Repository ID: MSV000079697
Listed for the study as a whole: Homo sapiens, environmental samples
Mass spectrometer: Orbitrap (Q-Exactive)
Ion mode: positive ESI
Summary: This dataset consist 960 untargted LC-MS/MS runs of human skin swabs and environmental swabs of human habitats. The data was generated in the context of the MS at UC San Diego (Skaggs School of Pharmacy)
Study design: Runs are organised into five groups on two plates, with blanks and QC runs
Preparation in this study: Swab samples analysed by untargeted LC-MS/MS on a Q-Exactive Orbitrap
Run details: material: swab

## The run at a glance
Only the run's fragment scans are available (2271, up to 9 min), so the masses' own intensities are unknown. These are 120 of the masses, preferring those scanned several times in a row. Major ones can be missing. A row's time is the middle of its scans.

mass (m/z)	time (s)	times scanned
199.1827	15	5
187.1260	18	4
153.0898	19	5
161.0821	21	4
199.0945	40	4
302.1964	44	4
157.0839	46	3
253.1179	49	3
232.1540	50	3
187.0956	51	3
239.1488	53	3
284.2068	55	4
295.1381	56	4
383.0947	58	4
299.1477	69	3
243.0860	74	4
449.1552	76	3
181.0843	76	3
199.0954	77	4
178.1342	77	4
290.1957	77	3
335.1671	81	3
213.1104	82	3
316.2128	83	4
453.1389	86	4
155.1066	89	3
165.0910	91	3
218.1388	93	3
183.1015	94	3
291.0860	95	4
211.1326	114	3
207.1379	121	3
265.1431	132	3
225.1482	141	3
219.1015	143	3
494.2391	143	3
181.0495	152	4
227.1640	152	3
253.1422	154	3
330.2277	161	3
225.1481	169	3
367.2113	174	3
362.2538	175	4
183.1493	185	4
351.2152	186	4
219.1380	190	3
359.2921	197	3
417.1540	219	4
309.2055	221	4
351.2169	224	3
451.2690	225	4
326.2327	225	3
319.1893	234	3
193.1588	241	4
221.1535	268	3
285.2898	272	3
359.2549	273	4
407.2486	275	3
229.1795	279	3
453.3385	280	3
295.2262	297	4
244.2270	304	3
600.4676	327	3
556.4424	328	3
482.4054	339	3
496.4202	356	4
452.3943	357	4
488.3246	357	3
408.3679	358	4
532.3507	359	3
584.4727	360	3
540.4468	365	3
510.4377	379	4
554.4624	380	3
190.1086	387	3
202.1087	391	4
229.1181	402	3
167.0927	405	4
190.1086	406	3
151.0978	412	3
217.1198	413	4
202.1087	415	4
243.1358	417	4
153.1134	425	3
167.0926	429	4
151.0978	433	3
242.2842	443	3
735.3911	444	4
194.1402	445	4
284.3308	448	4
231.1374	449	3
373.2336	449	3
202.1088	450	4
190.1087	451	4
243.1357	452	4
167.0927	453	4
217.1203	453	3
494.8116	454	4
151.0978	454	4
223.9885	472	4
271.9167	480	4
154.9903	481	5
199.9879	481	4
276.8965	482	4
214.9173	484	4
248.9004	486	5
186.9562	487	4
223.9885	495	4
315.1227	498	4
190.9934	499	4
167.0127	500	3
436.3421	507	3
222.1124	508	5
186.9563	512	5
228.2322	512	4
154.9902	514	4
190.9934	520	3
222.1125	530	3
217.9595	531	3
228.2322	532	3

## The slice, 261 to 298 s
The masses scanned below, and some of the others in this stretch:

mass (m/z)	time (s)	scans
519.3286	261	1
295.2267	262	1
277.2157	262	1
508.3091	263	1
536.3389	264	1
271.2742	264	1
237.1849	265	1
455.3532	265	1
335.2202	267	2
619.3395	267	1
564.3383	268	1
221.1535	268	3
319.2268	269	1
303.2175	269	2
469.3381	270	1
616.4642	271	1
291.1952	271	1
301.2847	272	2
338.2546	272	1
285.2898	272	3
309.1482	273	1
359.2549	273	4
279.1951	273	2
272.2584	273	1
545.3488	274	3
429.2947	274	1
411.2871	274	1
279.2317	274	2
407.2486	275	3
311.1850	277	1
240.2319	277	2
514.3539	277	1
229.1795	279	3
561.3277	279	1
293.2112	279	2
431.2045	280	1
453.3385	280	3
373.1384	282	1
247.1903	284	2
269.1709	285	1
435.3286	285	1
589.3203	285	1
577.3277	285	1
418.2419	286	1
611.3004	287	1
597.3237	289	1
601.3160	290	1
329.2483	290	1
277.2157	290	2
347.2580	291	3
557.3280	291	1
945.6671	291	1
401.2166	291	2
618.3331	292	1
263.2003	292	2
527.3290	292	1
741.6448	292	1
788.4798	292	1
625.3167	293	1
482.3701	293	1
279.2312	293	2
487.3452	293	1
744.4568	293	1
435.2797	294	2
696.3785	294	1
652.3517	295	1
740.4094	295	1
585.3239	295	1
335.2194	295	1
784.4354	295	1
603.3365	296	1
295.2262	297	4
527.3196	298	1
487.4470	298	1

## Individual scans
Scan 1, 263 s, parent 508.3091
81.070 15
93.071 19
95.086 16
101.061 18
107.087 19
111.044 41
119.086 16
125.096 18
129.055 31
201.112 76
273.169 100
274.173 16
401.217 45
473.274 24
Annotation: Ion C24H46NO10+, likely [M+NH4]+ of C24H42O10; structure open. (p = 0.91).
Ranked candidates for C24H42O10 [M+NH4]+:
O=C(CCCCC(=O)OCCCCOC(=O)CCCCC(=O)OCCCCO)OCCCCO 40%
not listed 60%
Fragment ions:
m/z 81.070 C6H9+
m/z 95.086 C7H11+
m/z 111.044 C6H7O2+
m/z 119.086 C9H11+
m/z 125.096 C8H13O+
m/z 129.055 C6H9O3+
m/z 201.112 C10H17O4+
m/z 273.169 C14H25O5+
m/z 473.274 C24H41O9+ (H2O + NH3 lost)

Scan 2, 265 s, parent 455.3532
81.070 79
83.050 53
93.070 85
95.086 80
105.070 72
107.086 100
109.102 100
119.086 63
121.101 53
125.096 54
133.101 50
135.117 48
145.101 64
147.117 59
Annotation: Ion C30H47O3+, likely [M+H]+ of C30H46O3; structure open. (p = 0.84).
Fragment ions:
m/z 81.070 C6H9+
m/z 83.050 C5H7O+
m/z 93.070 C7H9+
m/z 95.086 C7H11+
m/z 105.070 C8H9+
m/z 107.086 C8H11+
m/z 109.102 C8H13+
m/z 119.086 C9H11+
m/z 121.101 C9H13+
m/z 125.096 C8H13O+
m/z 133.101 C10H13+
m/z 135.117 C10H15+
m/z 145.101 C11H13+
m/z 147.117 C11H15+

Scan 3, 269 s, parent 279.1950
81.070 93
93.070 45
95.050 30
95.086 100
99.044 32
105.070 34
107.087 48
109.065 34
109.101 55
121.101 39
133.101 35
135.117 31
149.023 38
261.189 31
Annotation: Level 3: related to the [M+H]+ ion of 1-methyl-4-(6-methylhept-5-en-2-yl)-2,3-dioxabicyclo[2.2.2]oct-5-ene, CC(C)=CCCC(C)C12C=CC(C)(CC1)OO2, with +C2H2O (+42.0106 Da). So [M+H]+ of C17H26O3. The formula is firmer than the structure.
Fragment ions:
m/z 81.070 C6H9+
m/z 93.070 C7H9+
m/z 95.050 C6H7O+
m/z 95.086 C7H11+
m/z 105.070 C8H9+
m/z 109.065 C7H9O+
m/z 109.101 C8H13+
m/z 121.101 C9H13+
m/z 133.101 C10H13+
m/z 135.117 C10H15+

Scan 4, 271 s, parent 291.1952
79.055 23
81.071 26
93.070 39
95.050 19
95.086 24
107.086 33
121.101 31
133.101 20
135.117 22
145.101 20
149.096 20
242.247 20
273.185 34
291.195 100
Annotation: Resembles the [M+H-H2O]+ spectrum of FA 18:4;O (m/z 275.2006); the precursor differs by +O. That gives C18H27O3+. The link is tentative.
Fragment ions:
m/z 79.055 C6H7+
m/z 81.071 C6H9+
m/z 93.070 C7H9+
m/z 95.050 C6H7O+
m/z 95.086 C7H11+
m/z 107.086 C8H11+
m/z 121.101 C9H13+
m/z 133.101 C10H13+
m/z 135.117 C10H15+
m/z 145.101 C11H13+
m/z 149.096 C10H13O+
m/z 273.185 C18H25O2+ (H2O lost)
m/z 291.195 precursor

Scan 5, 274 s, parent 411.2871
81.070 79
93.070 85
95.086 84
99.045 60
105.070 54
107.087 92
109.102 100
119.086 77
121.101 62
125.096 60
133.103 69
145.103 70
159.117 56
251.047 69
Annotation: Ion formula probably C25H40NaO3+. (p = 0.63).
Fragment ions:
m/z 81.070 C6H9+
m/z 93.070 C7H9+
m/z 95.086 C7H11+
m/z 99.045 C5H7O2+
m/z 105.070 C8H9+
m/z 109.102 C8H13+
m/z 119.086 C9H11+
m/z 121.101 C9H13+
m/z 125.096 C8H13O+
m/z 159.117 C12H15+

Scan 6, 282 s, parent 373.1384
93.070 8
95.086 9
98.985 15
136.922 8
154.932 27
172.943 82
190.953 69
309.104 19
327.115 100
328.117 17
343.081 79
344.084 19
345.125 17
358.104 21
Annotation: By mass alone: 95.086 C7H11+, 93.070 C7H9+.

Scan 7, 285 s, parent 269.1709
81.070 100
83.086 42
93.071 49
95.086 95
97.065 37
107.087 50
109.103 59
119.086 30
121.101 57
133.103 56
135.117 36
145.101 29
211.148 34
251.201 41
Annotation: Unknown.

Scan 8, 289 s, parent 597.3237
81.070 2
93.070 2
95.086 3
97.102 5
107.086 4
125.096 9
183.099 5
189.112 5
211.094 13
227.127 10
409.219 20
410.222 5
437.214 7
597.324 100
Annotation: Ion formula probably C29H50NaO11+.
Fragment ions:
m/z 81.070 C6H9+
m/z 93.070 C7H9+
m/z 95.086 C7H11+
m/z 97.102 C7H13+
m/z 107.086 C8H11+
m/z 125.096 C8H13O+
m/z 183.099 C8H16NaO3+
m/z 189.112 C9H17O4+
m/z 211.094 C9H16NaO4+
m/z 227.127 C12H19O4+
m/z 409.219 C20H34NaO7+
m/z 437.214 C21H34NaO8+
m/z 597.324 precursor

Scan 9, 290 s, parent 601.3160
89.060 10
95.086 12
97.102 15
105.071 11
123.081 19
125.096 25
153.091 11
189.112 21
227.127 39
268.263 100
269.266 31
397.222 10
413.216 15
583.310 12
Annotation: By mass alone: 125.096 C8H13O+, 123.081 C8H11O+, 97.102 C7H13+, 95.086 C7H11+, 89.060 C4H9O2+.

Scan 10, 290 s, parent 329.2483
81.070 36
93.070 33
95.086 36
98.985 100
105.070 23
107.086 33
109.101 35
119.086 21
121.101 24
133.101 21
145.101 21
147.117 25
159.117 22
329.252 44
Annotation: The ion is C22H33O2+. (p = 1.00). Class: Fatty Acyls.
Fragment ions:
m/z 81.070 C6H9+
m/z 93.070 C7H9+
m/z 95.086 C7H11+
m/z 105.070 C8H9+
m/z 107.086 C8H11+
m/z 109.101 C8H13+
m/z 119.086 C9H11+
m/z 121.101 C9H13+
m/z 133.101 C10H13+
m/z 145.101 C11H13+
m/z 147.117 C11H15+
m/z 159.117 C12H15+

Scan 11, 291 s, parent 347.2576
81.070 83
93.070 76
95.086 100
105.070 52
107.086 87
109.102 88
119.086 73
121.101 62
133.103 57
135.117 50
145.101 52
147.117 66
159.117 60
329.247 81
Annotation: The ion is C22H35O3+. (p = 0.99).
Fragment ions:
m/z 81.070 C6H9+
m/z 93.070 C7H9+
m/z 95.086 C7H11+
m/z 105.070 C8H9+
m/z 107.086 C8H11+
m/z 109.102 C8H13+
m/z 119.086 C9H11+
m/z 121.101 C9H13+
m/z 135.117 C10H15+
m/z 145.101 C11H13+
m/z 147.117 C11H15+
m/z 159.117 C12H15+
m/z 329.247 C22H33O2+ (H2O lost)

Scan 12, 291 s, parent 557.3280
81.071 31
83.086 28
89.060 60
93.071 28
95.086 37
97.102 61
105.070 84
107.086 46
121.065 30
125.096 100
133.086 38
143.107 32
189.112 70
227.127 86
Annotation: By mass alone: 143.107 C8H15O2+, 133.086 C6H13O3+, 125.096 C8H13O+, 121.065 C8H9O+, 107.086 C8H11+, 105.070 C8H9+, 97.102 C7H13+, 95.086 C7H11+, 89.060 C4H9O2+, 83.086 C6H11+, 81.071 C6H9+. Commonly read as 133.086 (polyethylene glycol unit), 89.060 (polyethylene glycol unit), though other structures fit.

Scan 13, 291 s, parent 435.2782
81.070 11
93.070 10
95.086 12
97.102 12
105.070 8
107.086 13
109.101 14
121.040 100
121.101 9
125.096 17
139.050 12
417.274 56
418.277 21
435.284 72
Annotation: By mass alone: 139.050 C6H7N2O2+, 125.096 C8H13O+, 121.101 C9H13+, 109.101 C8H13+, 107.086 C8H11+, 105.070 C8H9+, 97.102 C7H13+, 95.086 C7H11+, 93.070 C7H9+, 81.070 C6H9+.

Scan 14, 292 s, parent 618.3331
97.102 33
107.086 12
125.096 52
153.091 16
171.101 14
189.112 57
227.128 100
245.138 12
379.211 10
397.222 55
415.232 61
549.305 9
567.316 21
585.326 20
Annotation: By mass alone: 171.101 C9H15O3+, 125.096 C8H13O+, 107.086 C8H11+, 97.102 C7H13+.

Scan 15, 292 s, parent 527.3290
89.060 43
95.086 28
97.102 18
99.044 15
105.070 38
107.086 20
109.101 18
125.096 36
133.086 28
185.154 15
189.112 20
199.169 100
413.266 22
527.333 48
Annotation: By mass alone: 133.086 C6H13O3+, 125.096 C8H13O+, 109.101 C8H13+, 107.086 C8H11+, 105.070 C8H9+, 99.044 C5H7O2+, 97.102 C7H13+, 95.086 C7H11+, 89.060 C4H9O2+. Commonly read as 133.086 (polyethylene glycol unit), 89.060 (polyethylene glycol unit), though other structures fit.

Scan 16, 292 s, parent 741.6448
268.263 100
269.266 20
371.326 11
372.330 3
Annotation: Ion formula probably C42H85N4O6+. (p = 0.81).
Fragment ions:
m/z 268.263 C17H34NO+
m/z 371.326 C21H43N2O3+

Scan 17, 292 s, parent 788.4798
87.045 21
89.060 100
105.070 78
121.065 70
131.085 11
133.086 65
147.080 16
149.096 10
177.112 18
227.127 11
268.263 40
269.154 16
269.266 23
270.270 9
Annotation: Ion formula probably C40H70NO14+. (p = 0.80).
Fragment ions:
m/z 87.045 C4H7O2+
m/z 89.060 C4H9O2+
m/z 105.070 C8H9+
m/z 121.065 C8H9O+
m/z 131.085 C10H11+
m/z 133.086 C6H13O3+
m/z 147.080 C10H11O+
m/z 149.096 C10H13O+
m/z 177.112 C8H17O4+
m/z 227.127 C12H19O4+
m/z 268.263 C17H34NO+
m/z 269.154 C18H21O2+

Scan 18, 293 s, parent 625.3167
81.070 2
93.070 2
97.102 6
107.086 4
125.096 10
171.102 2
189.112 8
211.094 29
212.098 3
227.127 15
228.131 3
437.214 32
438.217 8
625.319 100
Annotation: Ion formula probably C30H50NaO12+.
Fragment ions:
m/z 81.070 C6H9+
m/z 93.070 C7H9+
m/z 97.102 C7H13+
m/z 107.086 C8H11+
m/z 125.096 C8H13O+
m/z 171.102 C9H15O3+
m/z 189.112 C9H17O4+
m/z 211.094 C9H16NaO4+
m/z 227.127 C12H19O4+
m/z 437.214 C21H34NaO8+
m/z 625.319 precursor

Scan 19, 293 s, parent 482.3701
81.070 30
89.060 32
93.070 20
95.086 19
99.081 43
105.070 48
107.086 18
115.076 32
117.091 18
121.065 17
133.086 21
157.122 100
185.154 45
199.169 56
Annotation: Ranked ion formulas (unconfirmed): C24H52NO8+, score 0.31. By mass alone: 157.122 C9H17O2+, 133.086 C6H13O3+, 121.065 C8H9O+, 117.091 C6H13O2+, 115.076 C6H11O2+, 107.086 C8H11+, 105.070 C8H9+, 99.081 C6H11O+, 95.086 C7H11+, 93.070 C7H9+, 89.060 C4H9O2+, 81.070 C6H9+. Commonly read as 133.086 (polyethylene glycol unit), 89.060 (polyethylene glycol unit), though other structures fit.

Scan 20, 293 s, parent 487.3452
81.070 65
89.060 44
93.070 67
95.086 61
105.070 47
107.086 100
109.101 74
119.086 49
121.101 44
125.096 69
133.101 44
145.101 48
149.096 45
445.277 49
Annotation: By mass alone: 149.096 C10H13O+, 145.101 C11H13+, 133.101 C10H13+, 125.096 C8H13O+, 121.101 C9H13+, 119.086 C9H11+, 109.101 C8H13+, 107.086 C8H11+, 105.070 C8H9+, 95.086 C7H11+, 93.070 C7H9+, 89.060 C4H9O2+, 81.070 C6H9+. Commonly read as 89.060 (polyethylene glycol unit), though other structures fit.

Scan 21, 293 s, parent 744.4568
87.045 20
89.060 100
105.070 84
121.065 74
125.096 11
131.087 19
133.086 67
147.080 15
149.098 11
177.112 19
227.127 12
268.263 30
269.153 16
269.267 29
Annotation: Ion formula probably C38H66NO13+. (p = 0.59).
Fragment ions:
m/z 87.045 C4H7O2+
m/z 89.060 C4H9O2+
m/z 105.070 C8H9+
m/z 121.065 C8H9O+
m/z 125.096 C8H13O+
m/z 133.086 C6H13O3+
m/z 147.080 C10H11O+
m/z 177.112 C8H17O4+
m/z 227.127 C12H19O4+
m/z 268.263 C17H34NO+
m/z 269.153 C18H21O2+

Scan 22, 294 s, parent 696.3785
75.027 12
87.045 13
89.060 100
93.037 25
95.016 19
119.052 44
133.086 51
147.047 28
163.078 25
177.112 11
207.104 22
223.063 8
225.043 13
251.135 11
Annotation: Ranked ion formulas (unconfirmed): C36H58NO10S+, score 0.16. By mass alone: 133.086 C6H13O3+, 89.060 C4H9O2+, 87.045 C4H7O2+. Commonly read as 133.086 (polyethylene glycol unit), 89.060 (polyethylene glycol unit), though other structures fit.

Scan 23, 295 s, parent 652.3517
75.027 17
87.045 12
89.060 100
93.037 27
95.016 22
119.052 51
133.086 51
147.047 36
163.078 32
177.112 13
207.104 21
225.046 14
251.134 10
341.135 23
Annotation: Ion formula probably C30H54NO14+. The call may need more than this one scan.

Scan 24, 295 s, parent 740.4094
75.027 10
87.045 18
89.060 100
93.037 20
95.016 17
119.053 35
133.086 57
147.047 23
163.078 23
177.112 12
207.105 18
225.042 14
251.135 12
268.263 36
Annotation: By mass alone: 133.086 C6H13O3+, 89.060 C4H9O2+, 87.045 C4H7O2+. Commonly read as 133.086 (polyethylene glycol unit), 89.060 (polyethylene glycol unit), though other structures fit.

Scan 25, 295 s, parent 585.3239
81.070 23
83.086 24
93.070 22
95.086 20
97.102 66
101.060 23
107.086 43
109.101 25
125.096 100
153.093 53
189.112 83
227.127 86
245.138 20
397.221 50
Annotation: By mass alone: 125.096 C8H13O+, 109.101 C8H13+, 107.086 C8H11+, 101.060 C5H9O2+, 97.102 C7H13+, 95.086 C7H11+, 93.070 C7H9+, 83.086 C6H11+, 81.070 C6H9+.

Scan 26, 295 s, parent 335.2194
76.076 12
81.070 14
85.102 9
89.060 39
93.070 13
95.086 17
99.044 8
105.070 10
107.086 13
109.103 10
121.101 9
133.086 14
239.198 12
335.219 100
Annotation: Ion formula probably C18H32NaO4+. (p = 0.77).
Fragment ions:
m/z 81.070 C6H9+
m/z 85.102 C6H13+
m/z 93.070 C7H9+
m/z 95.086 C7H11+
m/z 99.044 C5H7O2+
m/z 105.070 C8H9+
m/z 107.086 C8H11+
m/z 121.101 C9H13+
m/z 239.198 C13H28NaO2+ (C5H4O2 lost)
m/z 335.219 precursor

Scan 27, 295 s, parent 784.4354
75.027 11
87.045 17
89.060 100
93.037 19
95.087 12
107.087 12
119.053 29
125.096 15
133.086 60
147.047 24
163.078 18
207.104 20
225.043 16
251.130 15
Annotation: By mass alone: 133.086 C6H13O3+, 125.096 C8H13O+, 89.060 C4H9O2+. Commonly read as 133.086 (polyethylene glycol unit), 89.060 (polyethylene glycol unit), though other structures fit.

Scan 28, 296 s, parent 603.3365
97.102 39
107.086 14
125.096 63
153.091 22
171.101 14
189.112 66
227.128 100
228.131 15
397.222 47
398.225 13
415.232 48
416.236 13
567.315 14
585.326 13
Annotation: Ion formula probably C30H51O12+.
Fragment ions:
m/z 97.102 C7H13+
m/z 107.086 C8H11+
m/z 125.096 C8H13O+
m/z 153.091 C9H13O2+
m/z 171.101 C9H15O3+
m/z 189.112 C9H17O4+
m/z 227.128 C12H19O4+
m/z 397.222 C21H33O7+
m/z 415.232 C21H35O8+
m/z 567.315 C30H47O10+ (2 H2O lost)
m/z 585.326 C30H49O11+ (H2O lost)

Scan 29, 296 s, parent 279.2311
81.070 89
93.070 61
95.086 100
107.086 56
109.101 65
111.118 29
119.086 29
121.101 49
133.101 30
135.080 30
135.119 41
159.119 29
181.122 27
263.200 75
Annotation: Ranked ion formulas (unconfirmed): C18H31O2+, score 0.83. If C18H31O2+: fragments: 263.200 C17H27O2+, 181.122 C11H17O2+, 135.080 C9H11O+, 133.101 C10H13+, 121.101 C9H13+, 119.086 C9H11+, 109.101 C8H13+, 107.086 C8H11+, 95.086 C7H11+, 93.070 C7H9+, 81.070 C6H9+.

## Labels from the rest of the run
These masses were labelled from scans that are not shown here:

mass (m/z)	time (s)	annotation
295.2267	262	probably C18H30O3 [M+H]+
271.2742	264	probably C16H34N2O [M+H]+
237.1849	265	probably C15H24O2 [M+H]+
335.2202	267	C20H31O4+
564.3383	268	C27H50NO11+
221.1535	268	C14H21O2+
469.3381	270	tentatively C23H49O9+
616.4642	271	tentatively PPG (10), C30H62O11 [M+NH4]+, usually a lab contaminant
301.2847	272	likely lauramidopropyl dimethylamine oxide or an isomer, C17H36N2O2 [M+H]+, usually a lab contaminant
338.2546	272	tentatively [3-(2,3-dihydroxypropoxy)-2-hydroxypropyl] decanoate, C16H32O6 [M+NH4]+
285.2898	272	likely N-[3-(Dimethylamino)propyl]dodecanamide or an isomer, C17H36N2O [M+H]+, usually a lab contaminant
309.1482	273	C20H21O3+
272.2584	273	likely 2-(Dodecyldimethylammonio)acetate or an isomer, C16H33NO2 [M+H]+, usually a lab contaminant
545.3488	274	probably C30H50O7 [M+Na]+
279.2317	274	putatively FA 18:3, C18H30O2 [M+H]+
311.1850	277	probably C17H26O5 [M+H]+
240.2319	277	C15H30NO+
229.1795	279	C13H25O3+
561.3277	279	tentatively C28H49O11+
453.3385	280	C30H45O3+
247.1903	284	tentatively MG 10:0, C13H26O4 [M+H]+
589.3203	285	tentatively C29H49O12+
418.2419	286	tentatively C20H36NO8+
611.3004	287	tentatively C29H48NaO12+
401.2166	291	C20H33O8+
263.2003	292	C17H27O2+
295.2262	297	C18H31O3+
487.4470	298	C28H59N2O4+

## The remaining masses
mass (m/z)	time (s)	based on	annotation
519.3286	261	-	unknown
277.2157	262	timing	probably [M+H-H2O]+ of the molecule that gives 295.2267 (C18H30O3)
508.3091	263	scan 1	probably C24H42O10 [M+NH4]+
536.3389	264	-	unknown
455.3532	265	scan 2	probably C30H46O3 [M+H]+
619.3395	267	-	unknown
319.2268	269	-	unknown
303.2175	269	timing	probably [M+H-H2O]+ of the molecule that gives 338.2546 (C16H32O6)
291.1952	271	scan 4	C18H27O3+
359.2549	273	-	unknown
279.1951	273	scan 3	probably C17H26O3 [M+H]+
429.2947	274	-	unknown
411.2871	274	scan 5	tentatively C25H40NaO3+
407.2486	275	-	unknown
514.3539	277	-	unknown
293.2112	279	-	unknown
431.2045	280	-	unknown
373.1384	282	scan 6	unknown
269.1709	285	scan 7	unknown
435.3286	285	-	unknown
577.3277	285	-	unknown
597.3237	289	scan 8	tentatively C29H50NaO11+
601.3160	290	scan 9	unknown
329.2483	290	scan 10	C22H33O2+
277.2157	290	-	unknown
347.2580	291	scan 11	C22H35O3+
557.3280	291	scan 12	unknown
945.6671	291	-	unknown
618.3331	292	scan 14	unknown
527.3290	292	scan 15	unknown
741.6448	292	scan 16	tentatively C42H85N4O6+
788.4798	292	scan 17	tentatively C40H70NO14+
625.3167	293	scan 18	tentatively C30H50NaO12+
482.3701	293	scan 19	unknown
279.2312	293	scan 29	unknown
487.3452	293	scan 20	unknown
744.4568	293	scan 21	tentatively C38H66NO13+
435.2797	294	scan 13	unknown
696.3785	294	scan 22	unknown
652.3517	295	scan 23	tentatively C30H54NO14+
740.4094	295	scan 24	unknown
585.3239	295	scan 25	unknown
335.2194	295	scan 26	tentatively C18H32NaO4+
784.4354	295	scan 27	unknown
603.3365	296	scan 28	tentatively C30H51O12+
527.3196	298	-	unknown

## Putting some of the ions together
- At 262 s, 2 masses probably come from one molecule, C18H30O3: 295.2267 [M+H]+ and 277.2157 [M+H-H2O]+.
- At 272 s, 2 masses probably come from one molecule, tentatively [3-(2,3-dihydroxypropoxy)-2-hydroxypropyl] decanoate (C16H32O6): 338.2546 [M+NH4]+ and 303.2175 [M+H-H2O]+.